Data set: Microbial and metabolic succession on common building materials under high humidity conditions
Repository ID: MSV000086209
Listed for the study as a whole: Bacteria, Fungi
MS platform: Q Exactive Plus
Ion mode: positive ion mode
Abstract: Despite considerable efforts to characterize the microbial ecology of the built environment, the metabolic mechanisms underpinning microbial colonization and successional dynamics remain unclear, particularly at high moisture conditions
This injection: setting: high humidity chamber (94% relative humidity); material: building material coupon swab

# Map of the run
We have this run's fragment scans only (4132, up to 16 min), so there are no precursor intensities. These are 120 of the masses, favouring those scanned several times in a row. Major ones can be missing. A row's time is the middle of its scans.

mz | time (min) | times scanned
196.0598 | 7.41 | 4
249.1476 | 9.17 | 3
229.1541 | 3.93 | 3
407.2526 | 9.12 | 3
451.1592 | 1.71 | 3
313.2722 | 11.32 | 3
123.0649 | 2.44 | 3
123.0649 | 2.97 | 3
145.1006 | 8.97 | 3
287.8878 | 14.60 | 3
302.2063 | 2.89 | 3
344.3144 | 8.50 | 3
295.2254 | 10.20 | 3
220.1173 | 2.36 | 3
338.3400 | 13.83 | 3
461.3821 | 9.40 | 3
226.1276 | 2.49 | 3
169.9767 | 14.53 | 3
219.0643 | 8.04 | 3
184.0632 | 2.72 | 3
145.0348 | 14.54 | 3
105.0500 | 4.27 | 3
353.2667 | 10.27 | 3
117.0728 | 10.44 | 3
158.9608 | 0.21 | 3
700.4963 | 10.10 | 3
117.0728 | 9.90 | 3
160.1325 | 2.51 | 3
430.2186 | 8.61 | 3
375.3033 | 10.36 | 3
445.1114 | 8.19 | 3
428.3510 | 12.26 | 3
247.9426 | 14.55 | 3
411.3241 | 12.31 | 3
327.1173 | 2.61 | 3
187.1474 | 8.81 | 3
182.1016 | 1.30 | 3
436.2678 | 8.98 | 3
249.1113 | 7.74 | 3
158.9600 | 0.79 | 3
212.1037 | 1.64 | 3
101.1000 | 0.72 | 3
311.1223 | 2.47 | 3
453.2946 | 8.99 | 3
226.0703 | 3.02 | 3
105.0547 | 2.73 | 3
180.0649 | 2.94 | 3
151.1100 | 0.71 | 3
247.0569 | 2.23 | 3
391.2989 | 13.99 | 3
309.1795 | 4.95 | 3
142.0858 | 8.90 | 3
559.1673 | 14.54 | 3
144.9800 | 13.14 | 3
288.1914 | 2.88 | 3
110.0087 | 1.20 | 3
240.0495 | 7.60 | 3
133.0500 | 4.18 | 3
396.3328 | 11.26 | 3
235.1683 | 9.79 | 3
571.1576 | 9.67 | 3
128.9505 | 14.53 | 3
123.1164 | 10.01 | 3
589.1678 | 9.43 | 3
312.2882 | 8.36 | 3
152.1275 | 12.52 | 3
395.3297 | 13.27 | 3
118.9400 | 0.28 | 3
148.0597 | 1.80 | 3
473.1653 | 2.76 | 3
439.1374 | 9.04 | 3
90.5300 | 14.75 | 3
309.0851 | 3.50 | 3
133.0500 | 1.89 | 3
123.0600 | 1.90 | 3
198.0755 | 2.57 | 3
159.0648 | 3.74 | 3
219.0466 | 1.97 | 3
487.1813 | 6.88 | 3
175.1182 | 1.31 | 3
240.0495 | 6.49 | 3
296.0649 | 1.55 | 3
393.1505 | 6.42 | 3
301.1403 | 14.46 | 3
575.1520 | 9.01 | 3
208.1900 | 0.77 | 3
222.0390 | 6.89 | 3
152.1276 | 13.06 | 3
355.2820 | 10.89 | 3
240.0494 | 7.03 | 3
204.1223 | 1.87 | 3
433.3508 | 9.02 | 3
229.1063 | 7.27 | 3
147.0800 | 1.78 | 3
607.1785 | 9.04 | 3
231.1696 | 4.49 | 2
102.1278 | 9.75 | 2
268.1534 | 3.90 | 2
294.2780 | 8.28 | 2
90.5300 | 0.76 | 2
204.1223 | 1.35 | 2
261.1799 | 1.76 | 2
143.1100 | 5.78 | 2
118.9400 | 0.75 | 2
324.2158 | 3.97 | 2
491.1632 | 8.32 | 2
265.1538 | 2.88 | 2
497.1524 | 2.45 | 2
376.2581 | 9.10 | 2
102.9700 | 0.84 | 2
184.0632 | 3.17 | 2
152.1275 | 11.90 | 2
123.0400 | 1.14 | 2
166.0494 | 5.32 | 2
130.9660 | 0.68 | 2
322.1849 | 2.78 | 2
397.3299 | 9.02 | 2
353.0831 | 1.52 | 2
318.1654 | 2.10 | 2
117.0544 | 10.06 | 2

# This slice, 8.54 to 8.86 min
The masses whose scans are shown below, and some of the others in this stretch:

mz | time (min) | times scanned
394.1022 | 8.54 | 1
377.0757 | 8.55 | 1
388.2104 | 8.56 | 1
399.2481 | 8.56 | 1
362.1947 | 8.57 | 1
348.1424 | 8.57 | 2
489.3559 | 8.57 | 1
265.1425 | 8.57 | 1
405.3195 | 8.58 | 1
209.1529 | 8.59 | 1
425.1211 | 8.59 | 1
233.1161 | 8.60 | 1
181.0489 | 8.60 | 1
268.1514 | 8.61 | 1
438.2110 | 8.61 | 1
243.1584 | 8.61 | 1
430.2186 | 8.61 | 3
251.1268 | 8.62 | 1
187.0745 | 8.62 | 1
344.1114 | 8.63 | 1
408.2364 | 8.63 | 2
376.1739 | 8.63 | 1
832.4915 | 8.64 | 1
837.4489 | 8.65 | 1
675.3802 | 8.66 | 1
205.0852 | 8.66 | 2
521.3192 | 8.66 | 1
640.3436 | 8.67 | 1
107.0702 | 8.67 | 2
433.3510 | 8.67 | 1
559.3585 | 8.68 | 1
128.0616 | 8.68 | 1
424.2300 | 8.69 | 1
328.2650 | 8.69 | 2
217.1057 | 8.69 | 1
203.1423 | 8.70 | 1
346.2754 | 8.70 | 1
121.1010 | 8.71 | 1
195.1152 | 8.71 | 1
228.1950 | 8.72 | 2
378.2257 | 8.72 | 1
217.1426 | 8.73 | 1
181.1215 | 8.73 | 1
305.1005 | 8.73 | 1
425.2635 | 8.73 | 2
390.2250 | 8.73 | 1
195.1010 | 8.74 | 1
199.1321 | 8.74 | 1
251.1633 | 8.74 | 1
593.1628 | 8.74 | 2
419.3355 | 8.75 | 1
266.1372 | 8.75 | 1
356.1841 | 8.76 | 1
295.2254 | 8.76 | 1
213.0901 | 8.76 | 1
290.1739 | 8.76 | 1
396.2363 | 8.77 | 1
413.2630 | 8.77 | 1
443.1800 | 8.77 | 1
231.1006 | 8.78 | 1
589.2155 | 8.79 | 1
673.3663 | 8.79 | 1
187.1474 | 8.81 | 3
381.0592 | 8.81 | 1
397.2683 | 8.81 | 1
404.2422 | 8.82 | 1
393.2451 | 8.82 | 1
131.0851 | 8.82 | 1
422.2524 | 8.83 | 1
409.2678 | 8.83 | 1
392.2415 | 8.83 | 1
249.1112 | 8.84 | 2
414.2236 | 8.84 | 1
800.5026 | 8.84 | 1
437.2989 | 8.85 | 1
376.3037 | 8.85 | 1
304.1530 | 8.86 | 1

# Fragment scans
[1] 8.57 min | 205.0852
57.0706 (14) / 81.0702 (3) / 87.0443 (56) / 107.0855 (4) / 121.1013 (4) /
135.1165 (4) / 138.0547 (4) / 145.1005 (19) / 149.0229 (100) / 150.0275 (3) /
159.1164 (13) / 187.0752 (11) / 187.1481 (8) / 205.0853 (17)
Composition C12H13O3+; not identified further.
Fragment ions: 57.0706 = C4H9+; 87.0443 = C4H7O2+; 107.0855 = C8H11+; 149.0229 = C8H5O3+; 187.0752 = C12H11O2+; 205.0853 = precursor

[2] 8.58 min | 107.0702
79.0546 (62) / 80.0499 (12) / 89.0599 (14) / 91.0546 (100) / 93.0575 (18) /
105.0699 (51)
Likely formula C4H10O3 ([M+H]+, ion C4H11O3+). Much of the strong signal is not assigned to this ion.

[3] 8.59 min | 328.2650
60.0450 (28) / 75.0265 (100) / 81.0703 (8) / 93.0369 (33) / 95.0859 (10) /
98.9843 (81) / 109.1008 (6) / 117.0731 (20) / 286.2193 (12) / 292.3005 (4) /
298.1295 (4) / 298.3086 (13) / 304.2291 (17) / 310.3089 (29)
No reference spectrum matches. No confident formula. Losses from the precursor: C3H6 to 286.2193. Fragments with one fitting formula: 109.1008 C8H13+, 95.0859 C7H11+, 81.0703 C6H9+, 60.0450 C2H6NO+.

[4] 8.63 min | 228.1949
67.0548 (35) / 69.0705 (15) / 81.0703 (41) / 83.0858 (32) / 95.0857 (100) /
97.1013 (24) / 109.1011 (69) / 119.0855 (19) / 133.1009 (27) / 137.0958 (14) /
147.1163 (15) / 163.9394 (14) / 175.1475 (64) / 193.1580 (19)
Composition C13H26NO2+; not identified further. Likely class: Fatty Acyls.
Fragment ions: 67.0548 = C5H7+; 69.0705 = C5H9+; 81.0703 = C6H9+; 83.0858 = C6H11+; 95.0857 = C7H11+; 97.1013 = C7H13+; 109.1011 = C8H13+; 119.0855 = C9H11+; 133.1009 = C10H13+; 147.1163 = C11H15+; 175.1475 = C13H19+; 193.1580 = C13H21O+

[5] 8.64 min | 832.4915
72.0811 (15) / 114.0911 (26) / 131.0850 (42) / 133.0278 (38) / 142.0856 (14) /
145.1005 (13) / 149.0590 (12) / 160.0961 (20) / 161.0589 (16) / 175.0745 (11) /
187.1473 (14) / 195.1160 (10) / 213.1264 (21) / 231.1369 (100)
[2M+NH4]+ of C22H33NO6; a weak lead is Berkedrimane B, CC(=O)NC(C(=O)OC1CCC(C)(C)C2CC=C3C(=O)OCC3(O)C12C)C(C)C or something close to it. Another ion of the same compound would help confirm this.
Fragment ions: 72.0811 = C4H10N+; 114.0911 = C6H12NO+; 131.0850 = C10H11+; 133.0278 = C8H5O2+; 142.0856 = C7H12NO2+; 145.1005 = C11H13+; 149.0590 = C9H9O2+; 160.0961 = C7H14NO3+; 161.0589 = C10H9O2+; 175.0745 = C11H11O2+; 187.1473 = C14H19+; 195.1160 = C15H15+; 213.1264 = C15H17O+; 231.1369 = C15H19O2+

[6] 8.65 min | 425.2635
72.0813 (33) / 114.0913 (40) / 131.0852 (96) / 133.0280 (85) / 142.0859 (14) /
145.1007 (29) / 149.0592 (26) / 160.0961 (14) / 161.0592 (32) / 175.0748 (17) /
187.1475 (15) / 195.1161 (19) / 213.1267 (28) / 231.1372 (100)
Formula C22H33NO6, ion [M+NH4]+. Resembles Berkedrimane B (CC(=O)NC(C(=O)OC1CCC(C)(C)C2CC=C3C(=O)OCC3(O)C12C)C(C)C) but not peak for peak; possibly an isomer.
Fragment ions: 72.0813 = C4H10N+; 114.0913 = C6H12NO+; 131.0852 = C10H11+; 133.0280 = C8H5O2+; 142.0859 = C7H12NO2+; 145.1007 = C11H13+; 149.0592 = C9H9O2+; 160.0961 = C7H14NO3+; 161.0592 = C10H9O2+; 175.0748 = C11H11O2+; 187.1475 = C14H19+; 195.1161 = C15H15+; 213.1267 = C15H17O+; 231.1372 = C15H19O2+

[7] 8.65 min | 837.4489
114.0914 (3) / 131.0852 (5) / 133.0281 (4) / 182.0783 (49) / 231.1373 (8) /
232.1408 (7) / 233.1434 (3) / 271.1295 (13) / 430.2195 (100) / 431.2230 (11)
Comes out with scan 5, and the two masses fit one molecule, C22H33NO6, as [2M+NH4]+ there and [2M+Na]+ here. [2M+Na]+ of C22H33NO6; a weak lead is Berkedrimane B, CC(=O)NC(C(=O)OC1CCC(C)(C)C2CC=C3C(=O)OCC3(O)C12C)C(C)C or something close to it. Another ion of the same compound would help confirm this.
Fragment ions: 131.0852 = C10H11+; 182.0783 = C7H13NNaO3+; 231.1373 = C15H19O2+; 430.2195 = C22H33NNaO6+

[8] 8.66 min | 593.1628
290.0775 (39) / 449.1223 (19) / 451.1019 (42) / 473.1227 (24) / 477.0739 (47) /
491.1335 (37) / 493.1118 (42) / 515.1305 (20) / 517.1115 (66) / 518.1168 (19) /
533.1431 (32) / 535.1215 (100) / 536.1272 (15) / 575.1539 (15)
Likely formula C31H28O12 ([M+H]+, ion C31H29O12+). Likely class: Naphthopyrans.
Fragment ions: 290.0775 = C15H14O6+•; 449.1223 = C25H21O8+; 451.1019 = C24H19O9+; 473.1227 = C27H21O8+; 491.1335 = C27H23O9+; 493.1118 = C26H21O10+; 517.1115 = C28H21O10+; 533.1431 = C29H25O10+; 535.1215 = C28H23O11+; 575.1539 = C31H27O11+
Possible structures for C31H28O12 [M+H]+ (probability): aurasperone C, COc1cc(OC)c2c(O)c3c(c(-c4c(O)cc5cc6c(c(O)c5c4OC)C(=O)CC(C)(O)O6)c2c1)OC(C)(O)CC3=O (43%); not listed (57%)

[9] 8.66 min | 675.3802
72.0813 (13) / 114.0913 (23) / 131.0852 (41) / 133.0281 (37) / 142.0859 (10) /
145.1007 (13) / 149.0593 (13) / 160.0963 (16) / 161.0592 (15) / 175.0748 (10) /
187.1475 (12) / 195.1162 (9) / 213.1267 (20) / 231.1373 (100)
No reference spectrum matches. No confident formula. Fragments with one fitting formula: 145.1007 C11H13+, 131.0852 C10H11+, 114.0913 C6H12NO+, 72.0813 C4H10N+.

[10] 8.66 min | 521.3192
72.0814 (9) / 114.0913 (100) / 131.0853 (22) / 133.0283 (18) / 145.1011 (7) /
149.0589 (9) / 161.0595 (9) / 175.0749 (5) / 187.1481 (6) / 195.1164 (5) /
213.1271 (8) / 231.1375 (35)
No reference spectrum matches. Tentative formulas, best first: C28H45N2O7+ 0.36. Fragments with one fitting formula: 145.1011 C11H13+, 131.0853 C10H11+, 114.0913 C6H12NO+, 72.0814 C4H10N+.

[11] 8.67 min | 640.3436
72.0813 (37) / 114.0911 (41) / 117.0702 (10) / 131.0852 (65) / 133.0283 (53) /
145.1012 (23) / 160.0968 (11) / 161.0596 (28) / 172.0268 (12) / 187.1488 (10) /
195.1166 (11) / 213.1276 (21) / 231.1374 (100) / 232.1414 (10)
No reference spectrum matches. No confident formula. Fragments with one fitting formula: 160.0968 C7H14NO3+, 145.1012 C11H13+, 131.0852 C10H11+, 117.0702 C9H9+, 114.0911 C6H12NO+, 72.0813 C4H10N+.

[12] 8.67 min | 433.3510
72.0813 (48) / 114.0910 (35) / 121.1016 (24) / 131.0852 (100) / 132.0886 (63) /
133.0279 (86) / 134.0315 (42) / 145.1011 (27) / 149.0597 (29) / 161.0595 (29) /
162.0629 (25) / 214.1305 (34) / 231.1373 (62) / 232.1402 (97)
Best ion formula, uncertain: C24H49O6+. This scan alone may not settle the call.

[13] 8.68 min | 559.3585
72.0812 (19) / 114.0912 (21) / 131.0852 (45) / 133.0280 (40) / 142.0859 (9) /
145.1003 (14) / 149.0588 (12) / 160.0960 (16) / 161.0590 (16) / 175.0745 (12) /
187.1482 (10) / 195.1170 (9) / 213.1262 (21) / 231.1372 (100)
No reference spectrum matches. No confident formula. Fragments with one fitting formula: 145.1003 C11H13+, 131.0852 C10H11+, 114.0912 C6H12NO+, 72.0812 C4H10N+.

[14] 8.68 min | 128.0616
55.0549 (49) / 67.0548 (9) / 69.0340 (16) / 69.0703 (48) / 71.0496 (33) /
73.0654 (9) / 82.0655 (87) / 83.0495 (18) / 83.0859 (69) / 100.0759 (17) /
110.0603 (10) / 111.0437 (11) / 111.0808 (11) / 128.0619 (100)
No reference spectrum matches. No confident formula. Fragments with one fitting formula: 67.0548 C5H7+.

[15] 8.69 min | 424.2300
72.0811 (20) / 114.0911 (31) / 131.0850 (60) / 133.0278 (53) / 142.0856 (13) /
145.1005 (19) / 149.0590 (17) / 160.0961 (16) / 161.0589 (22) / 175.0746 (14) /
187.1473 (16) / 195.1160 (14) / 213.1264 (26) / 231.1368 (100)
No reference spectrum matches. Tentative formulas, best first: C22H34NO7+ 0.27. Fragments with one fitting formula: 145.1005 C11H13+, 131.0850 C10H11+, 114.0911 C6H12NO+, 72.0811 C4H10N+.

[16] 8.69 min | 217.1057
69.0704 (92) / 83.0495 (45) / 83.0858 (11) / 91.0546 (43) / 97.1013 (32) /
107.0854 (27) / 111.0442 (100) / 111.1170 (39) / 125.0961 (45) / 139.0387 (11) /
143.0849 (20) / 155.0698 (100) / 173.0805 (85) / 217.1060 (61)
Likely formula C10H16O5 ([M+H]+, ion C10H17O5+).
Fragment ions: 69.0704 = C5H9+; 83.0495 = C5H7O+; 83.0858 = C6H11+; 91.0546 = C7H7+; 97.1013 = C7H13+; 107.0854 = C8H11+; 111.0442 = C6H7O2+; 111.1170 = C8H15+; 125.0961 = C8H13O+; 139.0387 = C7H7O3+; 155.0698 = C8H11O3+; 173.0805 = C8H13O4+; 217.1060 = precursor
Possible structures (probability): Lactone G (AA-DEG), O=C1CCCCC(=O)OCCOCCO1 as [M+H]+ (12%); bis(2-hydroxyethyl) hexanedioate, O=C(CCCCC(=O)OCCO)OCCO as [M+H-H2O]+ (5%); 6-[2-(2-hydroxyethoxy)ethoxy]-6-oxohexanoic acid, O=C(O)CCCCC(=O)OCCOCCO as [M+H-H2O]+ (4%); not listed (79%)

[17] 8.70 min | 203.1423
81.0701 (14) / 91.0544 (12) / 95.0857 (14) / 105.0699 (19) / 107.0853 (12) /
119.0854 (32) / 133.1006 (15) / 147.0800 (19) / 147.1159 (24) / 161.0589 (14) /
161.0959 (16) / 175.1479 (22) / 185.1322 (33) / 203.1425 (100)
Composition C14H19O+; not identified further.
Fragment ions: 81.0701 = C6H9+; 91.0544 = C7H7+; 95.0857 = C7H11+; 105.0699 = C8H9+; 107.0853 = C8H11+; 119.0854 = C9H11+; 133.1006 = C10H13+; 147.0800 = C10H11O+; 147.1159 = C11H15+; 161.0959 = C11H13O+; 175.1479 = C13H19+; 185.1322 = C14H17+; 203.1425 = precursor

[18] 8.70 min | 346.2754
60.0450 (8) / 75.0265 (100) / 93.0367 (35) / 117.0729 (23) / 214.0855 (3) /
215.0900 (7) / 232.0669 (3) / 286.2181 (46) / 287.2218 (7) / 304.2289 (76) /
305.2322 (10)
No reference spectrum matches. No confident formula. Losses from the precursor: C3H6 to 304.2289. Fragments with one fitting formula: 60.0450 C2H6NO+.

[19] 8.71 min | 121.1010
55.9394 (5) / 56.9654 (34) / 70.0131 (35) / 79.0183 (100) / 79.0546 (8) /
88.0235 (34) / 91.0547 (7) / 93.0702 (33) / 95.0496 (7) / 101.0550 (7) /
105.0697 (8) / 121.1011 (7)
Best ion formula, uncertain: C9H13+. This scan alone may not settle the call. Much of the strong signal is not assigned to this ion.

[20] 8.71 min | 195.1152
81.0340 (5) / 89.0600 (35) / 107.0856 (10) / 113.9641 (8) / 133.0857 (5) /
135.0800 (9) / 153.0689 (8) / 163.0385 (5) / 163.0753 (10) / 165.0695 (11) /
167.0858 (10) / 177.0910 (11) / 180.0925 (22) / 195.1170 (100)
Best ion formula, uncertain: C15H15+. This spectrum alone may not be enough to confirm it.

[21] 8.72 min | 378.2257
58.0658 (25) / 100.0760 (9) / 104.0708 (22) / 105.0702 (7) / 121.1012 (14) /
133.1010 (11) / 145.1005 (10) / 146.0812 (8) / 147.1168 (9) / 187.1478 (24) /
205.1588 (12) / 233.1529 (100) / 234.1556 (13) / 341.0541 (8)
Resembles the [M+H]+ spectrum of Purpuride (CC(=O)NC(C(=O)OC1CCC(C)(C)C2CCC3=C(COC3=O)C12C)C(C)C, m/z 392.2431); the precursor differs by -CH2. Formula C21H31NO5, [M+H]+. Probably one CH2 fewer (demethylated form or lower homolog); the site is not known. The scaffold is a hypothesis.
Fragment ions: 58.0658 = C3H8N+; 100.0760 = C5H10NO+; 104.0708 = C4H10NO2+; 105.0702 = C8H9+; 121.1012 = C9H13+; 133.1010 = C10H13+; 145.1005 = C11H13+; 146.0812 = C6H12NO3+; 147.1168 = C11H15+; 187.1478 = C14H19+; 205.1588 = C14H21O+; 233.1529 = C15H21O2+

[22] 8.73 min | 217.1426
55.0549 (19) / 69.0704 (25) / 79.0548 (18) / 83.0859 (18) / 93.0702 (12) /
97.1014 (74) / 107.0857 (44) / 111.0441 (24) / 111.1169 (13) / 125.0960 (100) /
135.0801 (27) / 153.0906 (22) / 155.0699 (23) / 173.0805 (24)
A weak lead: MG 8:0;O, C11H22O5, [M+H-H2O]+.
Fragment ions: 55.0549 = C4H7+; 69.0704 = C5H9+; 79.0548 = C6H7+; 83.0859 = C6H11+; 93.0702 = C7H9+; 97.1014 = C7H13+; 107.0857 = C8H11+; 111.0441 = C6H7O2+; 111.1169 = C8H15+; 125.0960 = C8H13O+; 135.0801 = C9H11O+; 153.0906 = C9H13O2+; 155.0699 = C8H11O3+; 173.0805 = C8H13O4+

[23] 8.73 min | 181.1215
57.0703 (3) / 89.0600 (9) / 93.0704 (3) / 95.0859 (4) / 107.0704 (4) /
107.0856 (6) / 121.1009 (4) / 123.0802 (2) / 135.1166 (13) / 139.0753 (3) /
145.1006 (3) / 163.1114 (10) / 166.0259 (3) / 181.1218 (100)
C11H16O2, [M+H]+: Dihydroactinidiolide or an isomer (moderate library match). CC1(C)CCCC2(C)OC(=O)C=C12.
Fragment ions: 57.0703 = C4H9+; 93.0704 = C7H9+; 95.0859 = C7H11+; 107.0856 = C8H11+; 121.1009 = C9H13+; 123.0802 = C8H11O+; 135.1166 = C10H15+; 139.0753 = C8H11O2+; 145.1006 = C11H13+; 163.1114 = C11H15O+; 181.1218 = precursor

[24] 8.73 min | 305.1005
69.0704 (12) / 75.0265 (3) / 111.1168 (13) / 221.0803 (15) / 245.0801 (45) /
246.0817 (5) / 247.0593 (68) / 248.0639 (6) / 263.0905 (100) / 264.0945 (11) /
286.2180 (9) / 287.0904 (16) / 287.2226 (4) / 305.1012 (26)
[M+H]+ of C16H16O6; best candidate, uncertain: COc1cc(OC)c2c(O)c3c(cc2c1)OC(C)(O)CC3=O.
Fragment ions: 69.0704 = C5H9+; 221.0803 = C12H13O4+; 245.0801 = C14H13O4+; 247.0593 = C13H11O5+; 263.0905 = C14H15O5+; 287.0904 = C16H15O5+; 305.1012 = precursor
Possible structures for C16H16O6 [M+H]+ (probability): COc1cc(OC)c2c(O)c3c(cc2c1)OC(C)(O)CC3=O (53%); not listed (47%)

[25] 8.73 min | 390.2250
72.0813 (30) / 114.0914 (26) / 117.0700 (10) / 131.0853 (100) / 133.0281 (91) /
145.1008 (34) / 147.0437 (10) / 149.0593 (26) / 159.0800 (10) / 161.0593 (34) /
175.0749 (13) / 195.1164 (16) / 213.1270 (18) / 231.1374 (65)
Composition C22H32NO5+; not identified further.
Fragment ions: 72.0813 = C4H10N+; 114.0914 = C6H12NO+; 117.0700 = C9H9+; 131.0853 = C10H11+; 133.0281 = C8H5O2+; 145.1008 = C11H13+; 147.0437 = C9H7O2+; 149.0593 = C9H9O2+; 159.0800 = C11H11O+; 161.0593 = C10H9O2+; 175.0749 = C11H11O2+; 195.1164 = C15H15+; 213.1270 = C15H17O+; 231.1374 = C15H19O2+

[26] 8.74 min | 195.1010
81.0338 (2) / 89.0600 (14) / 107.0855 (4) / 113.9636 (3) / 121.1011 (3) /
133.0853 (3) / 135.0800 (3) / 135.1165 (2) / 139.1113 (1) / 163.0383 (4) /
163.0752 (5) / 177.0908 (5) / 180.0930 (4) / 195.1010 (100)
Composition C11H15O3+; not identified further. Possibly formed in the source.
Fragment ions: 81.0338 = C5H5O+; 107.0855 = C8H11+; 121.1011 = C9H13+; 135.0800 = C9H11O+; 139.1113 = C9H15O+; 163.0752 = C10H11O2+; 177.0908 = C11H13O2+; 195.1010 = precursor

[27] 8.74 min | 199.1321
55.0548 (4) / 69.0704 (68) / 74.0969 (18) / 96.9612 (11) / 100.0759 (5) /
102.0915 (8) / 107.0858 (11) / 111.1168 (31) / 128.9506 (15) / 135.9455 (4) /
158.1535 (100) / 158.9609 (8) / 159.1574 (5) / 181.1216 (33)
Composition C11H19O3+; not identified further. Much of the strong signal is not assigned to this ion.

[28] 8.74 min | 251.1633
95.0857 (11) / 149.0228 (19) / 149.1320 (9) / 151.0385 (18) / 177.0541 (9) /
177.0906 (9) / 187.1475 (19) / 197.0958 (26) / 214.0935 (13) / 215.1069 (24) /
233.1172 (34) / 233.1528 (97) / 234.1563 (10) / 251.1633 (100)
Likely formula C15H22O3 ([M+H]+, ion C15H23O3+).
Fragment ions: 95.0857 = C7H11+; 149.1320 = C11H17+; 151.0385 = C8H7O3+; 177.0906 = C11H13O2+; 187.1475 = C14H19+; 233.1528 = C15H21O2+; 251.1633 = precursor
Possible structures for C15H22O3 [M+H]+ (probability): CC1=C2CC3(C)C(C)CCCC3CC2(O)OC1=O (22%); not listed (78%)

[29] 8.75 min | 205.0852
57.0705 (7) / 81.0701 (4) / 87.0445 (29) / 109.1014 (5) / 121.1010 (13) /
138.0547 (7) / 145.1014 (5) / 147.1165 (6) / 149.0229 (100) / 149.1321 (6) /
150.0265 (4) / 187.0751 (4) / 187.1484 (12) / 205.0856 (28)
Composition C12H13O3+; not identified further.
Fragment ions: 57.0705 = C4H9+; 81.0701 = C6H9+; 87.0445 = C4H7O2+; 121.1010 = C9H13+; 149.0229 = C8H5O3+; 187.0751 = C12H11O2+; 205.0856 = precursor

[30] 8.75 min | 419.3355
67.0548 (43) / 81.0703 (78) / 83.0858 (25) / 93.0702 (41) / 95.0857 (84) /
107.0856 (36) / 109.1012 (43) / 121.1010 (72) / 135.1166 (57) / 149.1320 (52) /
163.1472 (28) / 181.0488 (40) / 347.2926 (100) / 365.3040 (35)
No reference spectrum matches. Tentative formulas, best first: C23H47O6+ 0.86. Top candidate: [M+H]+ of C23H46O6. If C23H47O6+: assigned product ions: 365.3040 C23H41O3+, 347.2926 C23H39O2+, 163.1472 C12H19+, 149.1320 C11H17+, 135.1166 C10H15+, 121.1010 C9H13+, 109.1012 C8H13+, 107.0856 C8H11+, 95.0857 C7H11+, 93.0702 C7H9+, 83.0858 C6H11+, 81.0703 C6H9+, 67.0548 C5H7+. Losses from the precursor: 3 H2O to 365.3040.

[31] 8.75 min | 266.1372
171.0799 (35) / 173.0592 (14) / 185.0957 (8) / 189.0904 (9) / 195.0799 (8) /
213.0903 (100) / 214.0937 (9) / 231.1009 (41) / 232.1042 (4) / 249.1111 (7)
Likely formula C14H16O4 ([M+NH4]+, ion C14H20NO4+). Likely class: Benzopyrans.
Fragment ions: 171.0799 = C12H11O+; 173.0592 = C11H9O2+; 185.0957 = C13H13O+; 189.0904 = C12H13O2+; 195.0799 = C14H11O+; 213.0903 = C14H13O2+; 231.1009 = C14H15O3+; 249.1111 = C14H17O4+
Possible structures for C14H16O4 [M+NH4]+ (probability): 8-hydroxy-3-(4-oxopentyl)-3,4-dihydroisochromen-1-one, CC(=O)CCCC1Cc2cccc(O)c2C(=O)O1 (19%); not listed (81%)

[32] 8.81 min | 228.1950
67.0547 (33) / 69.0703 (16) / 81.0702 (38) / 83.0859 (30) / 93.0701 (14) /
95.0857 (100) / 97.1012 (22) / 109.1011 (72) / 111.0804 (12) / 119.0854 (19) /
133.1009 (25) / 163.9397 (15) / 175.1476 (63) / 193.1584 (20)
Composition C13H26NO2+; not identified further. Likely class: Fatty Acyls.
Fragment ions: 67.0547 = C5H7+; 69.0703 = C5H9+; 81.0702 = C6H9+; 83.0859 = C6H11+; 93.0701 = C7H9+; 95.0857 = C7H11+; 97.1012 = C7H13+; 109.1011 = C8H13+; 111.0804 = C7H11O+; 119.0854 = C9H11+; 133.1009 = C10H13+; 175.1476 = C13H19+; 193.1584 = C13H21O+

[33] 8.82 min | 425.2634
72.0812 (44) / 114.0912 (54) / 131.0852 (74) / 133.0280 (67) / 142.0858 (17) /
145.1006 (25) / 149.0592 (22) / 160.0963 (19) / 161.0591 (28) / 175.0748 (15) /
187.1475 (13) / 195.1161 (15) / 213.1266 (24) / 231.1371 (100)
Level 3: C22H33NO6 | [M+NH4]+ | Berkedrimane B or isomer | CC(=O)NC(C(=O)OC1CCC(C)(C)C2CC=C3C(=O)OCC3(O)C12C)C(C)C.
Fragment ions: 72.0812 = C4H10N+; 114.0912 = C6H12NO+; 131.0852 = C10H11+; 133.0280 = C8H5O2+; 142.0858 = C7H12NO2+; 145.1006 = C11H13+; 149.0592 = C9H9O2+; 160.0963 = C7H14NO3+; 161.0591 = C10H9O2+; 175.0748 = C11H11O2+; 187.1475 = C14H19+; 195.1161 = C15H15+; 213.1266 = C15H17O+; 231.1371 = C15H19O2+

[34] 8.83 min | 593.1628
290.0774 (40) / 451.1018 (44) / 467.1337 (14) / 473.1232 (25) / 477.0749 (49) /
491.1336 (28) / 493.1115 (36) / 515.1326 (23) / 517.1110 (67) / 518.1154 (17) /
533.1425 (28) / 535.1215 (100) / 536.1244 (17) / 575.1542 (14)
Likely formula C31H28O12 ([M+H]+, ion C31H29O12+). Likely class: Naphthopyrans.
Fragment ions: 290.0774 = C15H14O6+•; 451.1018 = C24H19O9+; 467.1337 = C25H23O9+; 473.1232 = C27H21O8+; 491.1336 = C27H23O9+; 493.1115 = C26H21O10+; 515.1326 = C29H23O9+; 517.1110 = C28H21O10+; 533.1425 = C29H25O10+; 535.1215 = C28H23O11+; 575.1542 = C31H27O11+
Possible structures for C31H28O12 [M+H]+ (probability): aurasperone C, COc1cc(OC)c2c(O)c3c(c(-c4c(O)cc5cc6c(c(O)c5c4OC)C(=O)CC(C)(O)O6)c2c1)OC(C)(O)CC3=O (43%); not listed (57%)

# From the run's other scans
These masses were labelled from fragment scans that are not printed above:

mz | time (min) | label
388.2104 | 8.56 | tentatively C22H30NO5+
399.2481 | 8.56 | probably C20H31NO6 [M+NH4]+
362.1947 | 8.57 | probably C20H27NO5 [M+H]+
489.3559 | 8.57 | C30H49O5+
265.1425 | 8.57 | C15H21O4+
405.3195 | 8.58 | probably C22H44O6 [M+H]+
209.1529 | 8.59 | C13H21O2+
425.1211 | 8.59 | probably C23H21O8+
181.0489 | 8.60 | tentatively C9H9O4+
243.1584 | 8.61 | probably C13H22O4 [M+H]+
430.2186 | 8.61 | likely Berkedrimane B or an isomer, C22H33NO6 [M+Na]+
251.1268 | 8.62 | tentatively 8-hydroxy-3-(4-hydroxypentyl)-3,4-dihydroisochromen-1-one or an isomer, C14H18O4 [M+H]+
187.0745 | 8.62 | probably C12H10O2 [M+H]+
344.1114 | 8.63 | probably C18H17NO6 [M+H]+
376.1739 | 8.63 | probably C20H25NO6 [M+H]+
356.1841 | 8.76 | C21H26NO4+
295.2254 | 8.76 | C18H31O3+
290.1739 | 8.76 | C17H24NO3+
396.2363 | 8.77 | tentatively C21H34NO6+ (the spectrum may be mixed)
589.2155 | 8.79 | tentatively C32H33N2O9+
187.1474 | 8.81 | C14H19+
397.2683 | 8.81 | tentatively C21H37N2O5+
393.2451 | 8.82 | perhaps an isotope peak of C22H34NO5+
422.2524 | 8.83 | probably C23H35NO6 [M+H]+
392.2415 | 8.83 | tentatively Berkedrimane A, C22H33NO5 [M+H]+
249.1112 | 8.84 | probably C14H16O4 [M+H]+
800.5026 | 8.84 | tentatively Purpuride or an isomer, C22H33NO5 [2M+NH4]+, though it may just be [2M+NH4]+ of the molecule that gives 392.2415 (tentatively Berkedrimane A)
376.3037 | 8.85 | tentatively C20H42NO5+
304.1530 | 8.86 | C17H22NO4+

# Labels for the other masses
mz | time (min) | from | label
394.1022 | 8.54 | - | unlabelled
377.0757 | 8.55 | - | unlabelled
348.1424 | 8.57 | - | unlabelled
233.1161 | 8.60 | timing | probably [M+H-H2O]+ of the molecule that gives 251.1268 (C14H18O4)
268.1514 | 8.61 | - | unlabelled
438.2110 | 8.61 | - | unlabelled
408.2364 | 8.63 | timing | probably [M+H]+ of the molecule that gives 430.2186 (likely Berkedrimane B or an isomer)
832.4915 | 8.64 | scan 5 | tentatively Berkedrimane B or an isomer, C22H33NO6 [2M+NH4]+
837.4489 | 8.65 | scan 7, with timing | probably [2M+Na]+ of the molecule that gives 430.2186 (likely Berkedrimane B or an isomer)
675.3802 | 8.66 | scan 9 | unlabelled
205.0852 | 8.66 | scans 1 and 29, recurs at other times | C12H13O3+ (perhaps background, or a peak's tail)
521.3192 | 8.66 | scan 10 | unlabelled
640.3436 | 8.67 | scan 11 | unlabelled
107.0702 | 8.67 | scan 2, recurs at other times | probably C4H10O3 [M+H]+ (the spectrum may be mixed) (perhaps background, or a peak's tail)
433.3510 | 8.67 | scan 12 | tentatively C24H49O6+
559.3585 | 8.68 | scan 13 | unlabelled
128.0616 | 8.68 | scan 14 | unlabelled
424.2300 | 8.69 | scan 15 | unlabelled
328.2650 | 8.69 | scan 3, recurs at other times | unlabelled (perhaps background, or a peak's tail)
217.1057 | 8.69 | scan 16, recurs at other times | probably C10H16O5 [M+H]+ (perhaps background, or a peak's tail)
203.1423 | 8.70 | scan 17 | C14H19O+
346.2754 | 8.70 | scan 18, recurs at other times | unlabelled (perhaps background, or a peak's tail)
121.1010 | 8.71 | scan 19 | tentatively C9H13+ (the spectrum may be mixed)
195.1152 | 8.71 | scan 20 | tentatively C15H15+
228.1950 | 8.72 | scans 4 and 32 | C13H26NO2+
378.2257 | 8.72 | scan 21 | probably C21H31NO5 [M+H]+
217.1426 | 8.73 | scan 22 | tentatively MG 8:0;O, C11H22O5 [M+H-H2O]+
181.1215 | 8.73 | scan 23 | tentatively Dihydroactinidiolide or an isomer, C11H16O2 [M+H]+
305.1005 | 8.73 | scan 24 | tentatively COc1cc(OC)c2c(O)c3c(cc2c1)OC(C)(O)CC3=O, C16H16O6 [M+H]+
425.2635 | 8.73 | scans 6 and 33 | tentatively Berkedrimane B or an isomer, C22H33NO6 [M+NH4]+
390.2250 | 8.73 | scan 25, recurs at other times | C22H32NO5+ (perhaps background, or a peak's tail)
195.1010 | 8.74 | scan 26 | C11H15O3+
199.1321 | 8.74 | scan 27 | probably C11H19O3+ (the spectrum may be mixed)
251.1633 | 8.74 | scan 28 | probably C15H22O3 [M+H]+
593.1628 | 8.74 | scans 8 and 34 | probably C31H28O12 [M+H]+
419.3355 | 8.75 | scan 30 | unlabelled
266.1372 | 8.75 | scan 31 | probably C14H16O4 [M+NH4]+
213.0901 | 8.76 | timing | probably [M+H-2H2O]+ of the molecule that gives 266.1372 (C14H16O4)
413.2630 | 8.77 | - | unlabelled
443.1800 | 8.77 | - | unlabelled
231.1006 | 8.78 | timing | probably [M+H-H2O]+ of the molecule that gives 266.1372 (C14H16O4)
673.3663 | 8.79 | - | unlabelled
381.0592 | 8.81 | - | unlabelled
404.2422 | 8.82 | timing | probably [M+H-H2O]+ of the molecule that gives 422.2524 (C23H35NO6)
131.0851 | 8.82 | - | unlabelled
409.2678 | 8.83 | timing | probably [M+NH4]+ of the molecule that gives 392.2415 (tentatively Berkedrimane A)
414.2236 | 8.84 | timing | probably [M+Na]+ of the molecule that gives 392.2415 (tentatively Berkedrimane A)
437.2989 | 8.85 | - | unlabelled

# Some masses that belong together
- At 8.61 min, 3 masses probably come from one molecule, likely Berkedrimane B or an isomer (C22H33NO6): 430.2186 [M+Na]+, 408.2364 [M+H]+ and 837.4489 [2M+Na]+.
- At 8.62 min, 2 masses probably come from one molecule, tentatively 8-hydroxy-3-(4-hydroxypentyl)-3,4-dihydroisochromen-1-one or an isomer (C14H18O4): 251.1268 [M+H]+ and 233.1161 [M+H-H2O]+.
- At 8.75 min, 3 masses probably come from one molecule, C14H16O4: 266.1372 [M+NH4]+, 231.1006 [M+H-H2O]+ and 213.0901 [M+H-2H2O]+.
- At 8.83 min, 2 masses probably come from one molecule, C23H35NO6: 422.2524 [M+H]+ and 404.2422 [M+H-H2O]+.
- At 8.83 min, 3 masses probably come from one molecule, tentatively Berkedrimane A (C22H33NO5): 392.2415 [M+H]+, 414.2236 [M+Na]+ and 409.2678 [M+NH4]+.